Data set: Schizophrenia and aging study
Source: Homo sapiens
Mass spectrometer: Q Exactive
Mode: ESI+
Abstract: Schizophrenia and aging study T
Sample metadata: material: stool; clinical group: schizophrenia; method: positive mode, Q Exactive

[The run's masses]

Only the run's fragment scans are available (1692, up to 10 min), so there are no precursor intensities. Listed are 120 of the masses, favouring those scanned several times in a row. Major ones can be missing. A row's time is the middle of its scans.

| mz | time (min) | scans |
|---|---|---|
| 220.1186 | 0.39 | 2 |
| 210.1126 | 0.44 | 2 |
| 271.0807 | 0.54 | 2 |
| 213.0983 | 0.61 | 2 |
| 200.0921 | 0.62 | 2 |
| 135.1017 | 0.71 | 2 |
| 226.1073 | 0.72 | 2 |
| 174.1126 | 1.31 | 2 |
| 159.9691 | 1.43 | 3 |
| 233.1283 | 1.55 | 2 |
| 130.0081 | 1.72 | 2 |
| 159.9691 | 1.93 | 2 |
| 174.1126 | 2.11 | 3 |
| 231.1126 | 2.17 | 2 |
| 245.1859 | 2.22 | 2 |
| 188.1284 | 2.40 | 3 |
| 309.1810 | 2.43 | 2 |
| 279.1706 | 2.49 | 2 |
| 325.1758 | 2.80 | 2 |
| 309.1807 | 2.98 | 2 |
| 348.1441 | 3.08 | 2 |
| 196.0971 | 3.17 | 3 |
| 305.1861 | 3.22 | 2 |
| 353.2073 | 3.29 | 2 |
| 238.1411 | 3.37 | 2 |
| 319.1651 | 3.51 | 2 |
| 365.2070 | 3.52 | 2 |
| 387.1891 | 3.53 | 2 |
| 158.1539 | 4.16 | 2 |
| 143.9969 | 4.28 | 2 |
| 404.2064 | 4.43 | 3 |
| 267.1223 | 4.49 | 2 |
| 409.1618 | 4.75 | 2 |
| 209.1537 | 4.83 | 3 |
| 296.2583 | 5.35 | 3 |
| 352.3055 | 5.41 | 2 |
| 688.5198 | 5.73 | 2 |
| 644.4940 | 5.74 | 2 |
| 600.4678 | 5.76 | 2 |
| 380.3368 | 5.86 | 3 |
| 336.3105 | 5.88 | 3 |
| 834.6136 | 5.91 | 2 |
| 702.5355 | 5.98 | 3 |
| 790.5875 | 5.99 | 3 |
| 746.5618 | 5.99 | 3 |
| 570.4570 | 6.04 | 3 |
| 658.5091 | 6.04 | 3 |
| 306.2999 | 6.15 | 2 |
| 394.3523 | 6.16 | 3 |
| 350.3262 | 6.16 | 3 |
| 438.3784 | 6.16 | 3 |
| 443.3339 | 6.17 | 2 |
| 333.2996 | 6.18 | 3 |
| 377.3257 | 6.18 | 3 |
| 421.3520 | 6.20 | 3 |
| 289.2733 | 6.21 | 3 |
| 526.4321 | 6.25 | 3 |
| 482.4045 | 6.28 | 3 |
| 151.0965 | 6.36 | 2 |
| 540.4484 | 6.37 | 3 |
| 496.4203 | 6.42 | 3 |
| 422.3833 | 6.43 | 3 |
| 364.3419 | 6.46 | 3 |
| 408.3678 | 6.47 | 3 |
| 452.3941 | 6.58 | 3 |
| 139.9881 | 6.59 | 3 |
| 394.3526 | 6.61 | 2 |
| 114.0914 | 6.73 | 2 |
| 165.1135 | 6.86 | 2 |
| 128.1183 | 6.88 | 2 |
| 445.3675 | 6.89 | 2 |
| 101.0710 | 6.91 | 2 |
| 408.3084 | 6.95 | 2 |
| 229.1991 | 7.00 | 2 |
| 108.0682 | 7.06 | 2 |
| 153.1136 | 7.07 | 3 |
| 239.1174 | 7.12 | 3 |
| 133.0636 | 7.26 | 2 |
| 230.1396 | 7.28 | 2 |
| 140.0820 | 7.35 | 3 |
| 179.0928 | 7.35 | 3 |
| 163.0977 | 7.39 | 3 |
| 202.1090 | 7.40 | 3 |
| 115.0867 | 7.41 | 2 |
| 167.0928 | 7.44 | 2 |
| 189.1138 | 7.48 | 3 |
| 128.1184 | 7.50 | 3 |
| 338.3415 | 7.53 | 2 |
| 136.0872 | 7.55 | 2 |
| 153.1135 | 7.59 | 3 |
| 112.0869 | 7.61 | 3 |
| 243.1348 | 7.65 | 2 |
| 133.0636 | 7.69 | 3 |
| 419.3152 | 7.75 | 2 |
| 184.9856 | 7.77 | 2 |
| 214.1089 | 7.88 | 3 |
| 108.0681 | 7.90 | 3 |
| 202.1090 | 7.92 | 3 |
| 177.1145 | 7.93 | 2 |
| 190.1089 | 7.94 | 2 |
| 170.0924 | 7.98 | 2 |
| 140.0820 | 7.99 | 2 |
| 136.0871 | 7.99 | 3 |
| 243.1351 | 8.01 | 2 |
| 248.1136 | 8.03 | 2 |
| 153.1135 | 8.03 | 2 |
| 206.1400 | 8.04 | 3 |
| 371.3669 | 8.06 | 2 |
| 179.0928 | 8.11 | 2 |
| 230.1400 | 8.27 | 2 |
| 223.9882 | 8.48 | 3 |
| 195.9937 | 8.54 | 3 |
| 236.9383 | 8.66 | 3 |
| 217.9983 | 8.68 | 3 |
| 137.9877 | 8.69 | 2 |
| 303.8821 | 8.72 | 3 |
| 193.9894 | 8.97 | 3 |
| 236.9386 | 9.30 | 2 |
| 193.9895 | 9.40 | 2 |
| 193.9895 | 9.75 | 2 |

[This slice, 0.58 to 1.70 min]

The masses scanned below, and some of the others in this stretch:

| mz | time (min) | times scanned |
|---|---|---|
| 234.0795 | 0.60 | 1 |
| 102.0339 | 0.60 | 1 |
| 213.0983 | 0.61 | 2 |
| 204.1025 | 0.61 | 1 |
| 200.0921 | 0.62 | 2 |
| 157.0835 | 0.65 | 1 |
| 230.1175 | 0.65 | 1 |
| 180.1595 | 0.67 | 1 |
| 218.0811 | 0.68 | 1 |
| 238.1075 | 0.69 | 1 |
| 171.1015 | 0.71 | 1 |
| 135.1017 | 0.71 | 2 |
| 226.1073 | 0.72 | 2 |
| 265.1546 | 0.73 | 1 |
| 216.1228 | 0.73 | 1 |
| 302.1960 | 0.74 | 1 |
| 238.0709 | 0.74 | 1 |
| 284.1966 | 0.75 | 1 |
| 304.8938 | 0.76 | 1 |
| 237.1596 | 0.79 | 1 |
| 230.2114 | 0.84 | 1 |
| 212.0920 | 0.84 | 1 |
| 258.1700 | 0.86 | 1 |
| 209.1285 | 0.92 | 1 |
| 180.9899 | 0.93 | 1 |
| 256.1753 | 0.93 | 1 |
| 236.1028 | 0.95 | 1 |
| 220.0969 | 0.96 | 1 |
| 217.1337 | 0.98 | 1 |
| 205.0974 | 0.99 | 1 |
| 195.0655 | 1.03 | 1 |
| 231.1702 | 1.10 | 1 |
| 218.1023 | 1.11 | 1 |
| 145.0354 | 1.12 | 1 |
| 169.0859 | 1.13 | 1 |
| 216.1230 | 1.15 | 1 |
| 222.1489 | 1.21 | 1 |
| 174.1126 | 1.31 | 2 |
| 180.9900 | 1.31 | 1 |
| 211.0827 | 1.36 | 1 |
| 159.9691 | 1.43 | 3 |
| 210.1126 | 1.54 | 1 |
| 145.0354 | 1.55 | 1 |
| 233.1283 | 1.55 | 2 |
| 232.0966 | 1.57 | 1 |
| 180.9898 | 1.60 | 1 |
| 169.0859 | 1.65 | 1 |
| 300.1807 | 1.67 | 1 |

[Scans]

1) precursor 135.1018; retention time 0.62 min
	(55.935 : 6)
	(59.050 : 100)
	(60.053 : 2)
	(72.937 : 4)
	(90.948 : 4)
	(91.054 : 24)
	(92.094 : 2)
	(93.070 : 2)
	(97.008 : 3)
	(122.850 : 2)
Likely formula C6H14O3 ([M+H]+, ion C6H15O3+). (p = 0.98). Likely class: Organooxygen compounds.
Peaks: 59.050 C3H7O+ (loss of C3H8O2)
Structure candidates for C6H14O3 [M+H]+, most likely first: Diglyme, COCCOCCOC: 0.44; poly(propylene glycol) macromolecule, CC(O)COC(C)CO: 0.04; something else: 0.52

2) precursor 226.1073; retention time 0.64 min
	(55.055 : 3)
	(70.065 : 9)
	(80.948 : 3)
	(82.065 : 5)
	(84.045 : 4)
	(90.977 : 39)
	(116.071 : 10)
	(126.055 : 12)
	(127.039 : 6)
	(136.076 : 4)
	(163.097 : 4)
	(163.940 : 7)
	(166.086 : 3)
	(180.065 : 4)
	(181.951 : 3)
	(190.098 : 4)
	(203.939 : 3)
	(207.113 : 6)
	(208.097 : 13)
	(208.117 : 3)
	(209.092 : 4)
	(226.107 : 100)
Tentative composition C11H16NO4+. (p = 0.89).
Peaks: 55.055 C4H7+; 70.065 C4H8N+; 82.065 C5H8N+; 84.045 C4H6NO+; 116.071 C5H10NO2+; 126.055 C6H8NO2+; 127.039 C6H7O3+ (loss of C5H9NO); 136.076 C8H10NO+ (loss of C3H6O3); 166.086 C9H12NO2+ (loss of C2H4O2); 180.065 C9H10NO3+ (loss of C2H6O); 208.097 C11H14NO3+ (loss of H2O); 226.107 C11H16NO4+ (precursor)

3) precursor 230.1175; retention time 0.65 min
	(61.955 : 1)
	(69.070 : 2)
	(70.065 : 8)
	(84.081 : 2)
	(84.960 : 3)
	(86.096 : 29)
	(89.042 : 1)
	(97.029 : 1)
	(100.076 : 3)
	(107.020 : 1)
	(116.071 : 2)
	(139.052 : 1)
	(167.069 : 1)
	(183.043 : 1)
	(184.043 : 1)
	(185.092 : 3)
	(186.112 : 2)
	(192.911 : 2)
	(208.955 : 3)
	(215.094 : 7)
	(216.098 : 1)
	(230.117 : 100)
Composition C14H16NO2+; not identified further.

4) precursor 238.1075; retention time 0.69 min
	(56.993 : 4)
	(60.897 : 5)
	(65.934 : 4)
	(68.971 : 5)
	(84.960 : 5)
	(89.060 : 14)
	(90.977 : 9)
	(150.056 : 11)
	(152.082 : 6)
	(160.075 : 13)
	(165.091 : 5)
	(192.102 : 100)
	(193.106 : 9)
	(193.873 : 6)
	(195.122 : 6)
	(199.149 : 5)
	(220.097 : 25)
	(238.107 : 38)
Likely formula C12H15NO4 ([M+H]+, ion C12H16NO4+). (p = 0.92). Likely class: Carboxylic acids and derivatives.
Peaks: 89.060 C4H9O2+; 150.056 C8H8NO2+ (loss of C4H8O2); 160.075 C10H10NO+ (loss of C2H6O3); 165.091 C10H13O2+ (loss of C2H3NO2); 192.102 C11H14NO2+ (loss of CH2O2); 220.097 C12H14NO3+ (loss of H2O); 238.107 C12H16NO4+ (precursor)

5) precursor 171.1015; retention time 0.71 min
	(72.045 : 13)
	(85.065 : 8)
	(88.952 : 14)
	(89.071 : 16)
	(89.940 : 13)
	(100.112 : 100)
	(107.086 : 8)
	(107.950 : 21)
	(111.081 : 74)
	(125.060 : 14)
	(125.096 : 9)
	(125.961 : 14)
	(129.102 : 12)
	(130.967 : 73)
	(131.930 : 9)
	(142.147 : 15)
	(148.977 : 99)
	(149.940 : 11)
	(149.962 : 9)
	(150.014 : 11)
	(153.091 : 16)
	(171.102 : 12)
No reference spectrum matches. No confident formula. Precursor loses H2O to 153.091, C2H6O to 125.060, C2H4O2 to 111.081. By mass alone: 153.091 C9H13O2+, 129.102 C6H13N2O+, 125.096 C8H13O+, 125.060 C7H9O2+, 111.081 C7H11O+, 107.086 C8H11+, 85.065 C5H9O+.

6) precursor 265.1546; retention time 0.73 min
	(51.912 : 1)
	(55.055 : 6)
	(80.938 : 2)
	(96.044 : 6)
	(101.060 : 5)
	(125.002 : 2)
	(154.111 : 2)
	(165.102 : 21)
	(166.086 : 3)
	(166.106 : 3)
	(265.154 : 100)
Composition C14H21N2O3+; not identified further. (p = 0.99).
Peaks: 55.055 C4H7+; 96.044 C5H6NO+; 101.060 C5H9O2+; 165.102 C9H13N2O+; 166.086 C9H12NO2+ (loss of C5H9NO); 265.154 C14H21N2O3+ (precursor)

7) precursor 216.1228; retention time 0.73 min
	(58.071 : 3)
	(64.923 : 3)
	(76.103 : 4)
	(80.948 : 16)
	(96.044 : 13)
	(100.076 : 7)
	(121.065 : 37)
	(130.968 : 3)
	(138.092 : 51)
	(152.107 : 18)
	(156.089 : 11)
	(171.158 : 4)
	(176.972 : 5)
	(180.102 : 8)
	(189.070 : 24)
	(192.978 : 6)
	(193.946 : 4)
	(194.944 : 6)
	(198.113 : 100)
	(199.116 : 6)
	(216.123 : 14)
Likely formula C10H17NO4 ([M+H]+, ion C10H18NO4+). (p = 0.90).
Peaks: 96.044 C5H6NO+; 100.076 C5H10NO+; 121.065 C8H9O+; 138.092 C8H12NO+ (loss of C2H6O3); 152.107 C9H14NO+ (loss of CH2O2 + H2O); 180.102 C10H14NO2+ (loss of 2 H2O); 198.113 C10H16NO3+ (loss of H2O); 216.123 C10H18NO4+ (precursor)

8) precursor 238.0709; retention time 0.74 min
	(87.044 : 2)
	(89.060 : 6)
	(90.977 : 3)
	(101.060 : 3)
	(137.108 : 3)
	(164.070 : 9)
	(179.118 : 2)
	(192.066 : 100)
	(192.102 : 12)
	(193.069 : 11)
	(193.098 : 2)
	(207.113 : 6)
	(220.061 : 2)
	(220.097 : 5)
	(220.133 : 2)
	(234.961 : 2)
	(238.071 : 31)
Likely formula C11H11NO5 ([M+H]+, ion C11H12NO5+). (p = 0.94).
Peaks: 164.070 C9H10NO2+ (loss of C2H2O3); 192.066 C10H10NO3+ (loss of CH2O2); 238.071 C11H12NO5+ (precursor)

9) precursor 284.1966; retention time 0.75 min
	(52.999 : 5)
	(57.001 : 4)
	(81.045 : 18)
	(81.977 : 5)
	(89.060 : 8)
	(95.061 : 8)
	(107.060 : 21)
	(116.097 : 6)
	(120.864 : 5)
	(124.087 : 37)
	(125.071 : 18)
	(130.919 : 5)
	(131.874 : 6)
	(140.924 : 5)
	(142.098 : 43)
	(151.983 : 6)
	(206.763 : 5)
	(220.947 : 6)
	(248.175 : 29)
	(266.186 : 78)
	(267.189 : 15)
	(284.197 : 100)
Likely formula C14H25N3O3 ([M+H]+, ion C14H26N3O3+). (p = 0.96).
Peaks: 81.045 C4H5N2+; 95.061 C5H7N2+; 107.060 C6H7N2+; 124.087 C6H10N3+; 125.071 C6H9N2O+; 142.098 C6H12N3O+; 248.175 C14H22N3O+ (loss of 2 H2O); 266.186 C14H24N3O2+ (loss of H2O); 284.197 C14H26N3O3+ (precursor)
Structure candidates for C14H25N3O3 [M+H]+, most likely first: CCCCCC(O)CC(=O)NC(CO)Cc1cnc[nH]1 (in silico): 0.07; CCC(O)CCCCC(=O)NC(CO)Cc1cnc[nH]1 (in silico): 0.03; O=C(CCCCCCCO)NC(CO)Cc1cnc[nH]1 (in silico): 0.03; something else: 0.87

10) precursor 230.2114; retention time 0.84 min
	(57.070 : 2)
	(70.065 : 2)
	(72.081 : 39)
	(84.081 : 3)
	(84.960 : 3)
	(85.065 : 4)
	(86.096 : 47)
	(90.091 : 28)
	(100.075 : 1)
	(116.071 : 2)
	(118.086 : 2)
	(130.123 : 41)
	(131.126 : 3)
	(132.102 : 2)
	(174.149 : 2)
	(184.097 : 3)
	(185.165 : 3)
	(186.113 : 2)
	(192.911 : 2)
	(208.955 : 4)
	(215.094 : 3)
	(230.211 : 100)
Likely formula C13H27NO2 ([M+H]+, ion C13H28NO2+). (p = 0.92).
Peaks: 57.070 C4H9+; 70.065 C4H8N+; 72.081 C4H10N+; 84.081 C5H10N+; 85.065 C5H9O+; 86.096 C5H12N+; 90.091 C4H12NO+; 116.071 C5H10NO2+; 130.123 C7H16NO+; 132.102 C6H14NO2+ (loss of C7H14); 230.211 C13H28NO2+ (precursor)
Structure candidates for C13H27NO2 [M+H]+, most likely first: 1-(2-hydroxybutyl)-2,2,6,6-tetramethylpiperidin-4-ol, CCC(O)CN1C(C)(C)CC(O)CC1(C)C: 0.06; CC(C)(O)CN1C(C)(C)CC(O)CC1(C)C: 0.04; something else: 0.90

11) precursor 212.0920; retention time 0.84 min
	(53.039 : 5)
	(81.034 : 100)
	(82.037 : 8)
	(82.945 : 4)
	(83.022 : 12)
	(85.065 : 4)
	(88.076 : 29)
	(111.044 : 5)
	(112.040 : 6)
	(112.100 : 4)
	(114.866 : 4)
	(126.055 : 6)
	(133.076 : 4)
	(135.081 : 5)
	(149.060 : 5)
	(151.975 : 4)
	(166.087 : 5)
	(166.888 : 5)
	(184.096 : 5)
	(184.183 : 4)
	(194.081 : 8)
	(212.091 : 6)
Tentative composition C10H14NO4+. (p = 0.61).
Peaks: 53.039 C4H5+; 81.034 C5H5O+; 88.076 C4H10NO+; 111.044 C6H7O2+; 112.040 C5H6NO2+; 126.055 C6H8NO2+ (loss of C4H6O2); 135.081 C9H11O+ (loss of CH3NO3); 149.060 C9H9O2+ (loss of CH5NO2); 166.087 C9H12NO2+ (loss of CH2O2); 184.096 C9H14NO3+ (loss of CO); 194.081 C10H12NO3+ (loss of H2O); 212.091 C10H14NO4+ (precursor)
Structure candidates for C10H13NO4 [M+H]+, most likely first: 3-(furan-2-ylmethylamino)-4-oxopentanoic acid, CC(=O)C(CC(=O)O)NCc1ccco1: 0.11; something else: 0.89

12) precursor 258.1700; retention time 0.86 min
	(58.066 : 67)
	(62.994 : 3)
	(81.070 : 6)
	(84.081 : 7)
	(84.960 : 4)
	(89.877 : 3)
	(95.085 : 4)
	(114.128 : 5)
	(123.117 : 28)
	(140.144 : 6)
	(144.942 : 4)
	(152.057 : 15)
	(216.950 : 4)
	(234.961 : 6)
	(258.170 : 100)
Likely formula C13H23NO4 ([M+H]+, ion C13H24NO4+). (p = 0.96).
Peaks: 58.066 C3H8N+; 81.070 C6H9+; 84.081 C5H10N+; 95.085 C7H11+; 114.128 C7H16N+; 123.117 C9H15+; 140.144 C9H18N+; 258.170 C13H24NO4+ (precursor)
Structure candidates for C13H23NO4 [M+H]+, most likely first: 4-oxo-4-(2,2,6,6-tetramethylpiperidin-4-yl)oxybutanoic acid, CC1(C)CC(OC(=O)CCC(=O)O)CC(C)(C)N1: 0.39; COC(=O)CC(=O)OC1CC(C)(C)NC(C)(C)C1: 0.07; something else: 0.54

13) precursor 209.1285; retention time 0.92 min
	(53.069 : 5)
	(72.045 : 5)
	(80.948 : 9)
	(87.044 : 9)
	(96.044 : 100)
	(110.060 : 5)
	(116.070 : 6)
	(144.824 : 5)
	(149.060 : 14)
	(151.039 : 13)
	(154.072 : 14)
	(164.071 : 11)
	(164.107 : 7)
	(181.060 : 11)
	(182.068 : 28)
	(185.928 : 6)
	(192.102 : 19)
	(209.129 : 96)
Composition C11H17N2O2+; not identified further. (p = 0.94).
Peaks: 72.045 C3H6NO+; 87.044 C4H7O2+; 96.044 C5H6NO+; 110.060 C6H8NO+ (loss of C5H9NO); 116.070 C5H10NO2+ (loss of C6H7N); 149.060 C9H9O2+ (loss of C2H8N2); 164.071 C9H10NO2+ (loss of C2H7N); 164.107 C10H14NO+ (loss of CH3NO); 192.102 C11H14NO2+ (loss of NH3); 209.129 C11H17N2O2+ (precursor)

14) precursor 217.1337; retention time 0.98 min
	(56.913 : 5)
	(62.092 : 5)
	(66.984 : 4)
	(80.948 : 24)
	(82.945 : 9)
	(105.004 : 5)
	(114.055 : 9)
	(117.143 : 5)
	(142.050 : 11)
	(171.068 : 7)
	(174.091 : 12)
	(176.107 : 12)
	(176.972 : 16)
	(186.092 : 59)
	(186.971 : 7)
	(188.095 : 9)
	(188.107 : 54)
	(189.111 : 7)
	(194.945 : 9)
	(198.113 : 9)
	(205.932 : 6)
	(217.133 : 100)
Likely formula C13H16N2O ([M+H]+, ion C13H17N2O+). (p = 0.95).
Peaks: 171.068 C11H9NO+•; 174.091 C11H12NO+ (loss of C2H5N); 176.107 C11H14NO+ (loss of C2H3N); 186.092 C12H12NO+ (loss of CH5N); 188.107 C12H14NO+ (loss of CH3N); 217.133 C13H17N2O+ (precursor)
Structure candidates for C13H16N2O [M+H]+, most likely first: CC1c2c(O)ccc3[nH]cc(c23)CCN1C: 0.33; COc1ccc2[nH]cc3c2c1CN(C)CC3 (in silico): 0.04; something else: 0.63

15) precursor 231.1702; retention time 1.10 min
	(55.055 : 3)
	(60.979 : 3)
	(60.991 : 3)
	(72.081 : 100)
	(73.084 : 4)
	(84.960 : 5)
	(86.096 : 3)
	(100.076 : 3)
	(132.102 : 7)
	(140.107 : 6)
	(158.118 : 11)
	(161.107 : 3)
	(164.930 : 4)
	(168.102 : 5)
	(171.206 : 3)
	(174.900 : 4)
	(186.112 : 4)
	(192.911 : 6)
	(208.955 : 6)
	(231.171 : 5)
Likely formula C11H22N2O3 ([M+H]+, ion C11H23N2O3+). (p = 0.95). Likely class: Carboxylic acids and derivatives.
Peaks: 72.081 C4H10N+; 132.102 C6H14NO2+ (loss of C5H9NO); 140.107 C8H14NO+ (loss of C3H9NO2); 158.118 C8H16NO2+ (loss of C3H7NO); 168.102 C9H14NO2+; 186.112 C9H16NO3+ (loss of C2H7N); 231.171 C11H23N2O3+ (precursor)
Structure candidates for C11H22N2O3 [M+H]+, most likely first: Valylleucine, CC(C)CC(NC(=O)C(N)C(C)C)C(=O)O: 0.08; ValylIsoleucine, CCC(C)C(NC(=O)C(N)C(C)C)C(=O)O: 0.05; something else: 0.87

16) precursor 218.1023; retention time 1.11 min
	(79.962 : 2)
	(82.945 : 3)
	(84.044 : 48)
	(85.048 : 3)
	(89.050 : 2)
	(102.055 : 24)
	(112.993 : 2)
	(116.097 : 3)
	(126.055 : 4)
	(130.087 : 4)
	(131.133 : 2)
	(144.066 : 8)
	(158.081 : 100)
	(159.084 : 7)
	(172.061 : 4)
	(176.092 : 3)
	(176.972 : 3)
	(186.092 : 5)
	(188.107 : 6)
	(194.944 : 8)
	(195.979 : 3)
[M+H]+ of C9H15NO5; best candidate, uncertain: 4-acetamido-5-ethoxy-5-oxopentanoic acid, CCOC(=O)C(CCC(=O)O)NC(C)=O. (p = 0.63). Likely class: Carboxylic acids and derivatives.
Peaks: 84.044 C4H6NO+; 102.055 C4H8NO2+; 144.066 C6H10NO3+ (loss of C3H6O2); 158.081 C7H12NO3+ (loss of C2H4O2)
Structure candidates for C9H15NO5 [M+H]+, most likely first: 4-acetamido-5-ethoxy-5-oxopentanoic acid, CCOC(=O)C(CCC(=O)O)NC(C)=O: 0.63; 2-(butanoylamino)pentanedioic acid, CCCC(=O)NC(CCC(=O)O)C(=O)O: 0.04; 2-acetamido-5-ethoxy-5-oxopentanoic acid, CCOC(=O)CCC(NC(C)=O)C(=O)O: 0.04; something else: 0.29

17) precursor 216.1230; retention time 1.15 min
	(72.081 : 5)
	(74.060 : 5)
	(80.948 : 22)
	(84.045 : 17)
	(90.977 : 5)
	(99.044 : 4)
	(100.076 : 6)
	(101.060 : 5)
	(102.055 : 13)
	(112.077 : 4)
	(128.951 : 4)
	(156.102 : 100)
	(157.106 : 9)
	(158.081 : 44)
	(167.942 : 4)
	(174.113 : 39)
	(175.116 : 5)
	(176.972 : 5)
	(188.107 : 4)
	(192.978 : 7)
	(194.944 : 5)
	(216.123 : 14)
Likely formula C10H17NO4 ([M+H]+, ion C10H18NO4+). (p = 0.86). Likely class: Carboxylic acids and derivatives.
Peaks: 72.081 C4H10N+; 74.060 C3H8NO+; 84.045 C4H6NO+; 100.076 C5H10NO+; 101.060 C5H9O2+; 102.055 C4H8NO2+; 156.102 C8H14NO2+ (loss of C2H4O2); 158.081 C7H12NO3+ (loss of C3H6O); 174.113 C8H16NO3+ (loss of C2H2O); 216.123 C10H18NO4+ (precursor)

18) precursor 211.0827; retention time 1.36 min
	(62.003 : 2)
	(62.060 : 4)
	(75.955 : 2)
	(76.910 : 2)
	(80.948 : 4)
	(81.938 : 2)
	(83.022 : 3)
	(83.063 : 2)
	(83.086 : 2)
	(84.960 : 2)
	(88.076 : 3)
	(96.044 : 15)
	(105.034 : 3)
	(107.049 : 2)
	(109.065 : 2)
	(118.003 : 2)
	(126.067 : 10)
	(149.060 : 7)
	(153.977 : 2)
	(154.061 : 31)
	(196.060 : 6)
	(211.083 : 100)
Likely formula C8H10N4O3 ([M+H]+, ion C8H11N4O3+). (p = 0.91).
Peaks: 62.003 C4N+; 62.060 C2H8NO+; 83.086 C6H11+; 96.044 C5H6NO+; 126.067 C5H8N3O+ (loss of C3H3NO2); 154.061 C6H8N3O2+ (loss of C2H3NO); 196.060 C7H8N4O3+•; 211.083 C8H11N4O3+ (precursor)
Structure candidates for C8H10N4O3 [M+H]+, most likely first: 1,3,7-trimethyluric acid, Cn1c(=O)c2c(nc(O)n2C)n(C)c1=O: 0.39; 1,7,9-trimethyl-3H-purine-2,6,8-trione, Cn1c(=O)[nH]c2c(c1=O)n(C)c(=O)n2C: 0.12; 1,3,9-trimethyluric acid, Cn1c(=O)c2[nH]c(=O)n(C)c2n(C)c1=O: 0.10; something else: 0.39

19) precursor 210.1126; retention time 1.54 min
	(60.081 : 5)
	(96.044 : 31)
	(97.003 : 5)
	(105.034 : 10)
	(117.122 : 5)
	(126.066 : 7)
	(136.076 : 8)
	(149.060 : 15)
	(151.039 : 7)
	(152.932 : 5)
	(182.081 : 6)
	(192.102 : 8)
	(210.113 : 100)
Composition C11H16NO3+; not identified further. (p = 0.91).
Peaks: 60.081 C3H10N+; 96.044 C5H6NO+; 105.034 C7H5O+; 136.076 C8H10NO+ (loss of C3H6O2); 149.060 C9H9O2+ (loss of C2H7NO); 151.039 C8H7O3+ (loss of C3H9N); 182.081 C9H12NO3+ (loss of C2H4); 192.102 C11H14NO2+ (loss of H2O); 210.113 C11H16NO3+ (precursor)

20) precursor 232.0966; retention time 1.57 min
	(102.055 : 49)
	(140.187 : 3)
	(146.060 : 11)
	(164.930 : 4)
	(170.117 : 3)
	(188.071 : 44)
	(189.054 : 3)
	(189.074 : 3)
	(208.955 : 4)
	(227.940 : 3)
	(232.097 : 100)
Composition C13H14NO3+; not identified further. (p = 0.93).
Peaks: 102.055 C4H8NO2+; 146.060 C9H8NO+ (loss of C4H6O2); 188.071 C11H10NO2+ (loss of C2H4O); 189.054 C11H9O3+ (loss of C2H5N); 232.097 C13H14NO3+ (precursor)

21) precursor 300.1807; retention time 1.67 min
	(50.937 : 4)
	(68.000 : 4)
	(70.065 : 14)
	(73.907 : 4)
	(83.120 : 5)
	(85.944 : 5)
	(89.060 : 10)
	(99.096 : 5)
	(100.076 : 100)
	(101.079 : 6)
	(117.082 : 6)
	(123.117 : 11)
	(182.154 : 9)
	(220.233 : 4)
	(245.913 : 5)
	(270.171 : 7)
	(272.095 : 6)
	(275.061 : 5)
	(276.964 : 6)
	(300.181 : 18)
Tentative composition C15H26NO5+. This ion alone may not settle the call. (p = 0.54).
Peaks: 70.065 C4H8N+; 89.060 C4H9O2+; 100.076 C5H10NO+; 123.117 C9H15+; 182.154 C11H20NO+; 300.181 C15H26NO5+ (precursor)

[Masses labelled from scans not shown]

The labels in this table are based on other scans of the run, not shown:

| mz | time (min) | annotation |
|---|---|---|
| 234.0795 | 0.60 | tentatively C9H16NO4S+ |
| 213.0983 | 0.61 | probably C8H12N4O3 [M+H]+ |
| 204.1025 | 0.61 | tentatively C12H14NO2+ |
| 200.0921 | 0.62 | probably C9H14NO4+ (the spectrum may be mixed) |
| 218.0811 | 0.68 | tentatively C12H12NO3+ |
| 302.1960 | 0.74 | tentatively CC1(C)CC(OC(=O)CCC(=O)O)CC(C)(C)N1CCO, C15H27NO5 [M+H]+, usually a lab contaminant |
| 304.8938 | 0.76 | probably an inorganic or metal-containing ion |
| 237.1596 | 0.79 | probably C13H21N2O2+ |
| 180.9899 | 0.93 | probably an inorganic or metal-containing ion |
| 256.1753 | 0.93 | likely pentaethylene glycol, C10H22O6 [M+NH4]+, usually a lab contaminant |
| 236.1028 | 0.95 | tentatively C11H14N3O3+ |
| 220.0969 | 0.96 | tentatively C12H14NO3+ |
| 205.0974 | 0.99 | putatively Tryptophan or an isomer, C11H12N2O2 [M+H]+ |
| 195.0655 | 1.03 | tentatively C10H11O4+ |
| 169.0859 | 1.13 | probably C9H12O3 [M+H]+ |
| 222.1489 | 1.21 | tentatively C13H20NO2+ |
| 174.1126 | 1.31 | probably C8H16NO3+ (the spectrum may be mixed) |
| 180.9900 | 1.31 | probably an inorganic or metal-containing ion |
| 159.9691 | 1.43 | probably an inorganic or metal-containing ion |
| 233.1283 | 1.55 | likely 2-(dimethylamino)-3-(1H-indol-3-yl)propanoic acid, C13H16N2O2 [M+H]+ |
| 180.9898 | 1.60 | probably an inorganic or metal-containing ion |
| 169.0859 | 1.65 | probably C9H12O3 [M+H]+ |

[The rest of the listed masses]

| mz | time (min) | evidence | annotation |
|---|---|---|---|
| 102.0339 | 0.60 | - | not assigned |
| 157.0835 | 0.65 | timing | probably [M+Na]+ of the molecule that gives 135.1017 (C6H14O3) |
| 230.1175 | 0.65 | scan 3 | probably C14H16NO2+ |
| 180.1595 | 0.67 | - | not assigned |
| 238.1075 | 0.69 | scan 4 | probably C12H15NO4 [M+H]+ |
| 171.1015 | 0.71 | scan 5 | not assigned |
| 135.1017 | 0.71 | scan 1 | probably C6H14O3 [M+H]+ |
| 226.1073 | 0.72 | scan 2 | tentatively C11H16NO4+ |
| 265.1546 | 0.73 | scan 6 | C14H21N2O3+ |
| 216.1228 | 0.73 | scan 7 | probably C10H17NO4 [M+H]+ |
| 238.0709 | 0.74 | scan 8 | probably C11H11NO5 [M+H]+ |
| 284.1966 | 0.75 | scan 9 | probably C14H25N3O3 [M+H]+ |
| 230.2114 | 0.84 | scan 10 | probably C13H27NO2 [M+H]+ |
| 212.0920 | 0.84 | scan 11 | tentatively C10H14NO4+ |
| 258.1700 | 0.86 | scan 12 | probably C13H23NO4 [M+H]+ |
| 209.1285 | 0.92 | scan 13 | C11H17N2O2+ |
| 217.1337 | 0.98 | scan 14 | probably C13H16N2O [M+H]+ |
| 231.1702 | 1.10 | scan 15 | probably C11H22N2O3 [M+H]+ |
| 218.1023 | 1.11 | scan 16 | tentatively 4-acetamido-5-ethoxy-5-oxopentanoic acid, C9H15NO5 [M+H]+ |
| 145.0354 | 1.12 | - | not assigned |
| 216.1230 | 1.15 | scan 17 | probably C10H17NO4 [M+H]+ |
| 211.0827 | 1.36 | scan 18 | probably C8H10N4O3 [M+H]+ |
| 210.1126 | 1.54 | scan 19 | C11H16NO3+ |
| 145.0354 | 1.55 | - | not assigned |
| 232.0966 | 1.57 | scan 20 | C13H14NO3+ |
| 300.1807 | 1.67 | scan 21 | tentatively C15H26NO5+ |

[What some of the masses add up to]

- At 0.71 min, 2 masses probably come from one molecule, C6H14O3: 135.1017 [M+H]+ and 157.0835 [M+Na]+.